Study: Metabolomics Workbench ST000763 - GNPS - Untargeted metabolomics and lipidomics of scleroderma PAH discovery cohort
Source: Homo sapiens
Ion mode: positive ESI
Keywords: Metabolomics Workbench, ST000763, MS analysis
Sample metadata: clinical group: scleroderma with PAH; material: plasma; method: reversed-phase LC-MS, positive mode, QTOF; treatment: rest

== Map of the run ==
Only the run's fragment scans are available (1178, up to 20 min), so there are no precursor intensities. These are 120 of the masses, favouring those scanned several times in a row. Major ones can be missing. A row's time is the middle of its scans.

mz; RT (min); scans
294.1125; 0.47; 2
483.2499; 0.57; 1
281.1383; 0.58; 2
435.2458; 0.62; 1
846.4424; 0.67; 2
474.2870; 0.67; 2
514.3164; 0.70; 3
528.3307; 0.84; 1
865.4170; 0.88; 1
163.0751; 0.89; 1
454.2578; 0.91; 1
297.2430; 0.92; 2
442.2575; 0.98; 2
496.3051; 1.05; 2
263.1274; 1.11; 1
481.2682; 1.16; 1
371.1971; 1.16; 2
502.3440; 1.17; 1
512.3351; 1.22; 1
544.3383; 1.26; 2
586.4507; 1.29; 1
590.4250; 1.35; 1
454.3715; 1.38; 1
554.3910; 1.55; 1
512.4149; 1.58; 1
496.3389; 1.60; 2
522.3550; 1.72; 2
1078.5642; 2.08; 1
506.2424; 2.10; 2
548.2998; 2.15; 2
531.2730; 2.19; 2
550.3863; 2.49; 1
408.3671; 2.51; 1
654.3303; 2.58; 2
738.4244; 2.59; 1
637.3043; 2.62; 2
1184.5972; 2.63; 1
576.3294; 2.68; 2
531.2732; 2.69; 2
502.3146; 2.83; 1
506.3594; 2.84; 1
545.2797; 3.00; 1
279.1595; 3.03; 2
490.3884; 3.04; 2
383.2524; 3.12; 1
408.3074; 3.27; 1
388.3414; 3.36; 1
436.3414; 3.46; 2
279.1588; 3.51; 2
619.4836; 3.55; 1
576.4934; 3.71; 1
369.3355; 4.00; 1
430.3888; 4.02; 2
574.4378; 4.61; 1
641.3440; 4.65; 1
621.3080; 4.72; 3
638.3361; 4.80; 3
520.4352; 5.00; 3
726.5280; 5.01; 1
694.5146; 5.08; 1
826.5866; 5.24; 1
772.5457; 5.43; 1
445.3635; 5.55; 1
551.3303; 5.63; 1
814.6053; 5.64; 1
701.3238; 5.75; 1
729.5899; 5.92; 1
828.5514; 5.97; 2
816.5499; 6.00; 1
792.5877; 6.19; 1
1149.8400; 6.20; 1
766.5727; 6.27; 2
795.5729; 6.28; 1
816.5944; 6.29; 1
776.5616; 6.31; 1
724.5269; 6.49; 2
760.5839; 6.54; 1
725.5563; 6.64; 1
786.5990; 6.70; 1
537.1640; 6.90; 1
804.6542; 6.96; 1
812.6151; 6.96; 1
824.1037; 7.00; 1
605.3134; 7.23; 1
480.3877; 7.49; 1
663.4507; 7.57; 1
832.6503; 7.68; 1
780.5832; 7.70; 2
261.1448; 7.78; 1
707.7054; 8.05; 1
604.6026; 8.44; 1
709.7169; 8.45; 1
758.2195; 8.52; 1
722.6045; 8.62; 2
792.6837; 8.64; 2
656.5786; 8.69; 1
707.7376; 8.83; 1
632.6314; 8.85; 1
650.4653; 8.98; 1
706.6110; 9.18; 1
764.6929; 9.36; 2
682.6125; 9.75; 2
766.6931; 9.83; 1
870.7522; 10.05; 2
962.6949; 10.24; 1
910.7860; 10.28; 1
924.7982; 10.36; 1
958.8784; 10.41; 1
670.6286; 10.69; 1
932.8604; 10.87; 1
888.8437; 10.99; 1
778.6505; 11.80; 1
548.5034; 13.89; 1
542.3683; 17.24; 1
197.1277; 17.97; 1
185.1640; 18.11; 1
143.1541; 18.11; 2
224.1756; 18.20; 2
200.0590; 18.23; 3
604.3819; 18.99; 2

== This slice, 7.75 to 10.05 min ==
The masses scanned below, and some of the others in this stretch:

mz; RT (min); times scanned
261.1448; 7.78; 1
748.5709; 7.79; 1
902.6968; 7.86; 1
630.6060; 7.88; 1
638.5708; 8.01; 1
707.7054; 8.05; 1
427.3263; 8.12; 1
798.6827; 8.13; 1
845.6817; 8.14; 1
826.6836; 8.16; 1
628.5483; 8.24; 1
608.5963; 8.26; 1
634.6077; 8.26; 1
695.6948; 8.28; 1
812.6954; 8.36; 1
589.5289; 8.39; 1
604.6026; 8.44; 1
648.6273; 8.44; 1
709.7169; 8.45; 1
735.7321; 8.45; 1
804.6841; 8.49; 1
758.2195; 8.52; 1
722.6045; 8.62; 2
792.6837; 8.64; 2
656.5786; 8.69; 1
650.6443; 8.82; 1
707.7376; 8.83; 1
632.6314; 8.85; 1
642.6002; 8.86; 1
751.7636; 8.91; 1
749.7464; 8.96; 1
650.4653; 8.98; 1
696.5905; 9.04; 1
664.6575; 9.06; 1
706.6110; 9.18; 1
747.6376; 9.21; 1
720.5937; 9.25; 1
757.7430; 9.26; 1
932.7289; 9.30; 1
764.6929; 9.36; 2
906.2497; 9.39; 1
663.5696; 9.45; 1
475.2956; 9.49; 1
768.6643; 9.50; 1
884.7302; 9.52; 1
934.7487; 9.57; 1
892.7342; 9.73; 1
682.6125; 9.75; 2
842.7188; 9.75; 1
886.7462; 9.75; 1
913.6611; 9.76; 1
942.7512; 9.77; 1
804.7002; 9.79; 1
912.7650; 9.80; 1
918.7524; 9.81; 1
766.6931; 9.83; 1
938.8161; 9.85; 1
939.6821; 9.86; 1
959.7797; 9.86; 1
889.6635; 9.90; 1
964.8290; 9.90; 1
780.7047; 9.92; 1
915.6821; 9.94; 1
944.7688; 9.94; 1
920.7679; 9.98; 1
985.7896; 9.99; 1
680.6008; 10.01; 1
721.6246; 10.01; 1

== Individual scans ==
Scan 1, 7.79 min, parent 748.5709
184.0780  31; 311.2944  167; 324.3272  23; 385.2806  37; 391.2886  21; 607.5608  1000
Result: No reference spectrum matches. Candidate ion formulas, none certain: C41H84NO6P2+, score 0.08.

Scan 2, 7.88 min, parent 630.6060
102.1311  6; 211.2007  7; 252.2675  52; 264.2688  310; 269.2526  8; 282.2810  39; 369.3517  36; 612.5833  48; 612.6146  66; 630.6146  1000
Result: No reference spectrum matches. Candidate ion formulas, none certain: C38H80NO5+, score 0.13.

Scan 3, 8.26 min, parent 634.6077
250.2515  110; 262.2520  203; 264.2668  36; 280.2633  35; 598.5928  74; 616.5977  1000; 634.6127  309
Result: Tentative composition C41H80NO3+. A better scan would help confirm this.

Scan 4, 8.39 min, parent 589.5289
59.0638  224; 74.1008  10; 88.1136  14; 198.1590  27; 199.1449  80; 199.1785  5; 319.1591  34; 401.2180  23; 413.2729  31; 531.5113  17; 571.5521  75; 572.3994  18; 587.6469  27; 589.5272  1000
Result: Tentative composition C37H69N2O3+. This ion alone may not settle the call.

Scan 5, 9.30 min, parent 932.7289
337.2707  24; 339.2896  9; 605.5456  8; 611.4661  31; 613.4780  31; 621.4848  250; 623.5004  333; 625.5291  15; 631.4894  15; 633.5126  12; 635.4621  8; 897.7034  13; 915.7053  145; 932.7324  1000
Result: Tentative composition C59H98NO7+. Estimated probability 0.59.
Assigned peaks:
932.7324 C59H98NO7+ (precursor)
915.7053 C59H95O7+ loss of NH3
631.4894 C39H67O6+
623.5004 C41H67O4+
621.4848 C41H65O4+
611.4661 C39H63O5+

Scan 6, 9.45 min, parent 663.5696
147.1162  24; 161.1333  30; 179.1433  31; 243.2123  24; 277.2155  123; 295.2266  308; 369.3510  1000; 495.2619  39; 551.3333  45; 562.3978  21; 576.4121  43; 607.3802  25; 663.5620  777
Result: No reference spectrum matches. Candidate ion formulas, none certain: C45H75O3+, score 0.73; C40H75N2O5+, score 0.11. Top candidate: [M+H]+ of C45H74O3. Assuming C45H75O3+: assigned ions: 369.3510 C27H45+, 295.2266 C18H31O3+, 277.2155 C18H29O2+.

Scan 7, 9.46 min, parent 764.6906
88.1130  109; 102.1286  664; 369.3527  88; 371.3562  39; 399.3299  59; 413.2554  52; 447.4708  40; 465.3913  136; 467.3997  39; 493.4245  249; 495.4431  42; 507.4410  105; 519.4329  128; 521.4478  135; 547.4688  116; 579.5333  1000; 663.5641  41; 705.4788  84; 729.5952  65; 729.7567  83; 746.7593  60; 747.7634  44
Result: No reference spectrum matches. Formula: undetermined. By mass alone: 102.1286 C6H16N+, 88.1130 C5H14N+.

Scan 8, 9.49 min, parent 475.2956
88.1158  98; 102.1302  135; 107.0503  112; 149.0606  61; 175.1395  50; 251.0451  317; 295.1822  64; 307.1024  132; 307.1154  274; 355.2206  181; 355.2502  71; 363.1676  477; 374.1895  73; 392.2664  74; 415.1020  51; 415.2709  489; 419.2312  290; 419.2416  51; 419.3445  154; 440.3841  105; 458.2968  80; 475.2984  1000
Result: Tentative composition C28H44O4P+. This spectrum alone may not be enough to confirm it.

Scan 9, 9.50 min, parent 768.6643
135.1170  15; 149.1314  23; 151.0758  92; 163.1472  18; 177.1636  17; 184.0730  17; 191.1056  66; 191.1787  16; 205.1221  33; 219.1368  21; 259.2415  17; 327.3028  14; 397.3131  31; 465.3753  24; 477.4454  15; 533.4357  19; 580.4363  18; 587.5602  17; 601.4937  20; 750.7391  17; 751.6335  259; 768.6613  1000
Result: Ion C53H86NO2+, likely [M+NH4]+ of C53H82O2; structure open.

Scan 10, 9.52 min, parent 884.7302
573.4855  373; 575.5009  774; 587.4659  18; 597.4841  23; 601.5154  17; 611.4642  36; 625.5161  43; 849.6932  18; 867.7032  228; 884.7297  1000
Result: Tentative composition C55H98NO7+.
Assigned peaks:
884.7297 C55H98NO7+ (precursor)
867.7032 C55H95O7+ loss of NH3
625.5161 C41H69O4+
611.4642 C39H63O5+
575.5009 C37H67O4+
573.4855 C37H65O4+

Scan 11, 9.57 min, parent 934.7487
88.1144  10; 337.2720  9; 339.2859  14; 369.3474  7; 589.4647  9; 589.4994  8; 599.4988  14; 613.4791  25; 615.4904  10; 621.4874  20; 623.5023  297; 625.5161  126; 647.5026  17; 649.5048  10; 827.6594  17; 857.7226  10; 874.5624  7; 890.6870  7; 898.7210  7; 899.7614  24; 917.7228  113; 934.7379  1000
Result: Ion C59H100NO7+, likely [M+NH4]+ of C59H96O7; structure open. Estimated probability 0.88. Likely class: Glycerolipids.
Assigned peaks:
917.7228 C59H97O7+ loss of NH3
647.5026 C43H67O4+
625.5161 C41H69O4+
623.5023 C41H67O4+
621.4874 C41H65O4+
613.4791 C39H65O5+

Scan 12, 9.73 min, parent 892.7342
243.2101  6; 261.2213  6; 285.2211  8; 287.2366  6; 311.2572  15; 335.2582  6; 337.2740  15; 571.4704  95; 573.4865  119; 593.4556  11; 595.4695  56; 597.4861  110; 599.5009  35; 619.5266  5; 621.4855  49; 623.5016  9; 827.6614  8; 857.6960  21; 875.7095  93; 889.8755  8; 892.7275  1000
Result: Lipid: TG 54:8 (C57H94O6, [M+NH4]+). Sum composition; the individual chains are not resolved.
Assigned peaks:
875.7095 C57H95O6+ loss of NH3
623.5016 C41H67O4+
621.4855 C41H65O4+
619.5266 C39H71O5+
599.5009 C39H67O4+
597.4861 C39H65O4+
595.4695 C39H63O4+
593.4556 C39H61O4+
573.4865 C37H65O4+
571.4704 C37H63O4+
337.2740 C21H37O3+
335.2582 C21H35O3+
311.2572 C19H35O3+
287.2366 C20H31O+
285.2211 C20H29O+
261.2213 C18H29O+
243.2101 C18H27+

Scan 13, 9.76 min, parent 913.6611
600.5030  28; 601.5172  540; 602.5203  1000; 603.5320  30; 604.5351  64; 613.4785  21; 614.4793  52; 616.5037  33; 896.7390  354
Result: Appears at about the same time as scan 12, and together they fit one molecule, C57H94O6, as [M+NH4]+ there and [M+K]+ here. The ion is then C57H94KO6+.
Assigned peaks:
602.5203 C41H71K+•
601.5172 C39H69O4+

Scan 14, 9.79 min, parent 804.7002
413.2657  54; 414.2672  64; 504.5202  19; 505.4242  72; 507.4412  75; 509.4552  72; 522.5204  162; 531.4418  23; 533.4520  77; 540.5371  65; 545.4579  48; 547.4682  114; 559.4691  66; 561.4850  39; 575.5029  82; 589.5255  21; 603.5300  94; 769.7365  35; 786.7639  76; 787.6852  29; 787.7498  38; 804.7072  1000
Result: Ion formula C50H94NO6+; adduct and structure open.

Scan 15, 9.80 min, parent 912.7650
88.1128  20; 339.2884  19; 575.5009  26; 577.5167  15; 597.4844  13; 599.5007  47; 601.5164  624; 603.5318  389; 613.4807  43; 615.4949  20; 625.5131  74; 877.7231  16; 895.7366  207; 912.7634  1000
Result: Tentative composition C57H102NO7+.
Assigned peaks:
912.7634 C57H102NO7+ (precursor)
895.7366 C57H99O7+ loss of NH3
613.4807 C39H65O5+
603.5318 C39H71O4+
601.5164 C39H69O4+
599.5007 C39H67O4+
575.5009 C37H67O4+

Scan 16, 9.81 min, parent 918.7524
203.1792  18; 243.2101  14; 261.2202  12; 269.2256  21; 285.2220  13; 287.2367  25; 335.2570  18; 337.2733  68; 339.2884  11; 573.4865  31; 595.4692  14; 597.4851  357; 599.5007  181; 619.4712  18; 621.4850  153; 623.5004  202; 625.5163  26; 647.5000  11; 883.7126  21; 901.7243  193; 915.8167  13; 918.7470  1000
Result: triacylglycerol; TG 56:9; C59H96O6; [M+NH4]+.
Assigned peaks:
918.7470 C59H100NO6+ (precursor)
901.7243 C59H97O6+ loss of NH3
883.7126 C59H95O5+ loss of H2O + NH3
625.5163 C41H69O4+
623.5004 C41H67O4+
621.4850 C41H65O4+
619.4712 C41H63O4+
599.5007 C39H67O4+
597.4851 C39H65O4+
573.4865 C37H65O4+
337.2733 C21H37O3+
335.2570 C21H35O3+
287.2367 C20H31O+
269.2256 C20H29+
203.1792 C15H23+

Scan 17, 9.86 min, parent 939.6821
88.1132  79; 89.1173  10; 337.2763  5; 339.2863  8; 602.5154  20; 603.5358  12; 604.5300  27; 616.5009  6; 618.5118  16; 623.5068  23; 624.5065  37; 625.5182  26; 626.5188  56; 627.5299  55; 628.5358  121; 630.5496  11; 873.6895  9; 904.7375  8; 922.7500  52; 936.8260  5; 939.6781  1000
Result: Appears at about the same time as scan 16, and the two masses fit one molecule, C59H96O6, as [M+NH4]+ there and [M+K]+ here. The ion is then C59H96KO6+.
Assigned peaks:
939.6781 C59H96KO6+ (precursor)
628.5358 C43H73K+•
627.5299 C43H72K+
626.5188 C43H71K+•
623.5068 C41H67O4+
618.5118 C41H71KO+•
603.5358 C39H71O4+
602.5154 C41H71K+•

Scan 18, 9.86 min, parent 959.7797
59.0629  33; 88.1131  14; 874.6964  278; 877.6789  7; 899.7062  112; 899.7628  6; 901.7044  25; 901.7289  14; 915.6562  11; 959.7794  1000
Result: Tentative composition C61H103N2O6+. This ion alone may not settle the call. Estimated probability 0.62.
Assigned peaks:
959.7794 C61H103N2O6+ (precursor)
901.7289 C59H97O6+ loss of C2H6N2
901.7044 C57H93N2O6+ loss of C4H10
874.6964 C56H92NO6+ loss of C5H11N
88.1131 C5H14N+

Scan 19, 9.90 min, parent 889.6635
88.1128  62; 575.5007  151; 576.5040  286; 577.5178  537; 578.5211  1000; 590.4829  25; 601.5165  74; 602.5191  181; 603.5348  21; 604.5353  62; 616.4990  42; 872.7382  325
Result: Tentative composition C55H94KO6+.
Assigned peaks:
602.5191 C41H71K+•
601.5165 C39H69O4+
578.5211 C39H71K+•
577.5178 C37H69O4+
576.5040 C39H69K+•
575.5007 C37H67O4+

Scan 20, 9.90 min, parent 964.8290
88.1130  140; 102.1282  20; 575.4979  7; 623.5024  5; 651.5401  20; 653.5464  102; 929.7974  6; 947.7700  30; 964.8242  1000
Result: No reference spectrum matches. Formula: undetermined. By mass alone: 102.1282 C6H16N+, 88.1130 C5H14N+.

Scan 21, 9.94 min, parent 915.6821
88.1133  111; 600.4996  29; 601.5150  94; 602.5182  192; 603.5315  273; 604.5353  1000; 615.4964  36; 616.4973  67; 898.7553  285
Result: Tentative composition C57H96KO6+.
Assigned peaks:
604.5353 C41H73K+•
603.5315 C39H71O4+
602.5182 C41H71K+•
601.5150 C41H70K+

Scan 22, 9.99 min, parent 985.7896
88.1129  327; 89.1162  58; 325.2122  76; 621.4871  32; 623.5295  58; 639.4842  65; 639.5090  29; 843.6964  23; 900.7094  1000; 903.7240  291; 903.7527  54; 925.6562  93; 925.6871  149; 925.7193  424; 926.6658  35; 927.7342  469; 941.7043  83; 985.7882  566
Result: Tentative composition C63H105N2O6+. This ion alone may not settle the call. Estimated probability 0.52.
Assigned peaks:
985.7882 C63H105N2O6+ (precursor)
927.7342 C60H97NO6+•
925.7193 C60H95NO6+•
903.7527 C58H99N2O5+ loss of C5H6O
900.7094 C58H94NO6+ loss of C5H11N
623.5295 C44H67N2+
325.2122 C17H29N2O4+
88.1129 C5H14N+

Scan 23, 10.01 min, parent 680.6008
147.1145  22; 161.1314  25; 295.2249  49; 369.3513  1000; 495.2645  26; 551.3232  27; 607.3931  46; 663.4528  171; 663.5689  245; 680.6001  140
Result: Ion C45H78NO3+, likely [M+NH4]+ of C45H74O3; structure open. Estimated probability 1.00. Likely class: Steroids and steroid derivatives.
Assigned peaks:
680.6001 C45H78NO3+ (precursor)
663.5689 C45H75O3+ loss of NH3
369.3513 C27H45+

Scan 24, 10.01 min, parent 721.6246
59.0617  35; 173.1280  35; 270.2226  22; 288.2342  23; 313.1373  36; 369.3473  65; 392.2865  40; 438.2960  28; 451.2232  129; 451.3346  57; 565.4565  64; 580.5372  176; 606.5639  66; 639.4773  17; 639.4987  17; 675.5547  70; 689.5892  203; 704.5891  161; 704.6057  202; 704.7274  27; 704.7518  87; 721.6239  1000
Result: Tentative composition C47H81N2O3+. This ion alone may not settle the call.

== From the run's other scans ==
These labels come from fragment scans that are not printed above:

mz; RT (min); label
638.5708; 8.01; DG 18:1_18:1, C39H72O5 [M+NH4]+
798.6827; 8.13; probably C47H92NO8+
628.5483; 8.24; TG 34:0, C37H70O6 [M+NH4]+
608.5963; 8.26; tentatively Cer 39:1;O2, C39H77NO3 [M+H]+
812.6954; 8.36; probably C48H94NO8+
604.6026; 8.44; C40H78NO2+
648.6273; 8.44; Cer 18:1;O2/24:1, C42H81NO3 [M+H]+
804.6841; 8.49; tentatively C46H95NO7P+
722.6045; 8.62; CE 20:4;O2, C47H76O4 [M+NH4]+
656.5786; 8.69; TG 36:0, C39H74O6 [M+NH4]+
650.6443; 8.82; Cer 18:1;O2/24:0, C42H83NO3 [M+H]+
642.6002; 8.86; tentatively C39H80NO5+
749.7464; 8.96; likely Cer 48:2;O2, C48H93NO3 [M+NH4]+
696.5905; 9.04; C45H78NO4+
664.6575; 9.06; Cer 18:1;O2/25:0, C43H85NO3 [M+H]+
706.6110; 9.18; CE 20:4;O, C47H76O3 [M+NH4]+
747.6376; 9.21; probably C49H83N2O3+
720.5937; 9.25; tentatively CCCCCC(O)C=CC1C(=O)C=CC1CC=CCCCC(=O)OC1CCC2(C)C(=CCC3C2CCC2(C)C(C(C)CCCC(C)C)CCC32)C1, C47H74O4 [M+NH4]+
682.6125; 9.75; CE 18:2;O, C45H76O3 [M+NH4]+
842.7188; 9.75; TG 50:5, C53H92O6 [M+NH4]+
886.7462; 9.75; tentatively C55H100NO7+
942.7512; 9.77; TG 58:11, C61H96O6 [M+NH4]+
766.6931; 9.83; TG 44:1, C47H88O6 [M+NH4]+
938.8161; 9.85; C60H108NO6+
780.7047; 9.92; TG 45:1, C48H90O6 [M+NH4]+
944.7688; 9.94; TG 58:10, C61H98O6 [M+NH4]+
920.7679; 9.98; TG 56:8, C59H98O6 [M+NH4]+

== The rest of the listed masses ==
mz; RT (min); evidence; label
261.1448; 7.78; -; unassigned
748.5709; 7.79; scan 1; unassigned
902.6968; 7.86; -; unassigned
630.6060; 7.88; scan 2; unassigned
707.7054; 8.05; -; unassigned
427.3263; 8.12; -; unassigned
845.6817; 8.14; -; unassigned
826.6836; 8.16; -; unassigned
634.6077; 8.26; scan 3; tentatively C41H80NO3+
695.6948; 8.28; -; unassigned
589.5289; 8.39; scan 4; tentatively C37H69N2O3+
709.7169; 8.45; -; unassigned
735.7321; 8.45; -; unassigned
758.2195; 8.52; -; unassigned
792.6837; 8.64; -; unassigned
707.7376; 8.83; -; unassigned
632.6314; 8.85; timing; probably [M+H-H2O]+ of the molecule that gives 650.6443 (Cer 18:1;O2/24:0)
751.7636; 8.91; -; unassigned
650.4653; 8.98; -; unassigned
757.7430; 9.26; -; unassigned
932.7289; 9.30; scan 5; tentatively C59H98NO7+
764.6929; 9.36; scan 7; unassigned
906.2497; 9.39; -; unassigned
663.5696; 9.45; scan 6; unassigned
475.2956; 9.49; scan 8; tentatively C28H44O4P+
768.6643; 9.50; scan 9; probably C53H82O2 [M+NH4]+
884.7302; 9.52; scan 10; tentatively C55H98NO7+
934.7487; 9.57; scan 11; probably C59H96O7 [M+NH4]+
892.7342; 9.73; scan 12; TG 54:8, C57H94O6 [M+NH4]+
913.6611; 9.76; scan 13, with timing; probably [M+K]+ of the molecule that gives 892.7342 (TG 54:8)
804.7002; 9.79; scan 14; probably C50H94NO6+
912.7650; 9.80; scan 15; tentatively C57H102NO7+
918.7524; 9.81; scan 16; TG 56:9, C59H96O6 [M+NH4]+
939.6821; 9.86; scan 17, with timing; probably [M+K]+ of the molecule that gives 918.7524 (TG 56:9)
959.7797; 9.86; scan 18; tentatively C61H103N2O6+
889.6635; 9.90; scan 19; tentatively C55H94KO6+
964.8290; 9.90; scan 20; unassigned
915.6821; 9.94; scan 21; tentatively C57H96KO6+
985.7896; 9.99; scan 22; tentatively C63H105N2O6+
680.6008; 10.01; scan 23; probably C45H74O3 [M+NH4]+
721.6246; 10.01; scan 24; tentatively C47H81N2O3+

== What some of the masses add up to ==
- At 8.82 min, 2 masses probably come from one molecule, Cer 18:1;O2/24:0 (C42H83NO3): 650.6443 [M+H]+ and 632.6314 [M+H-H2O]+.
- At 9.73 min, 2 masses probably come from one molecule, TG 54:8 (C57H94O6): 892.7342 [M+NH4]+ and 913.6611 [M+K]+.
- At 9.81 min, 2 masses probably come from one molecule, TG 56:9 (C59H96O6): 918.7524 [M+NH4]+ and 939.6821 [M+K]+.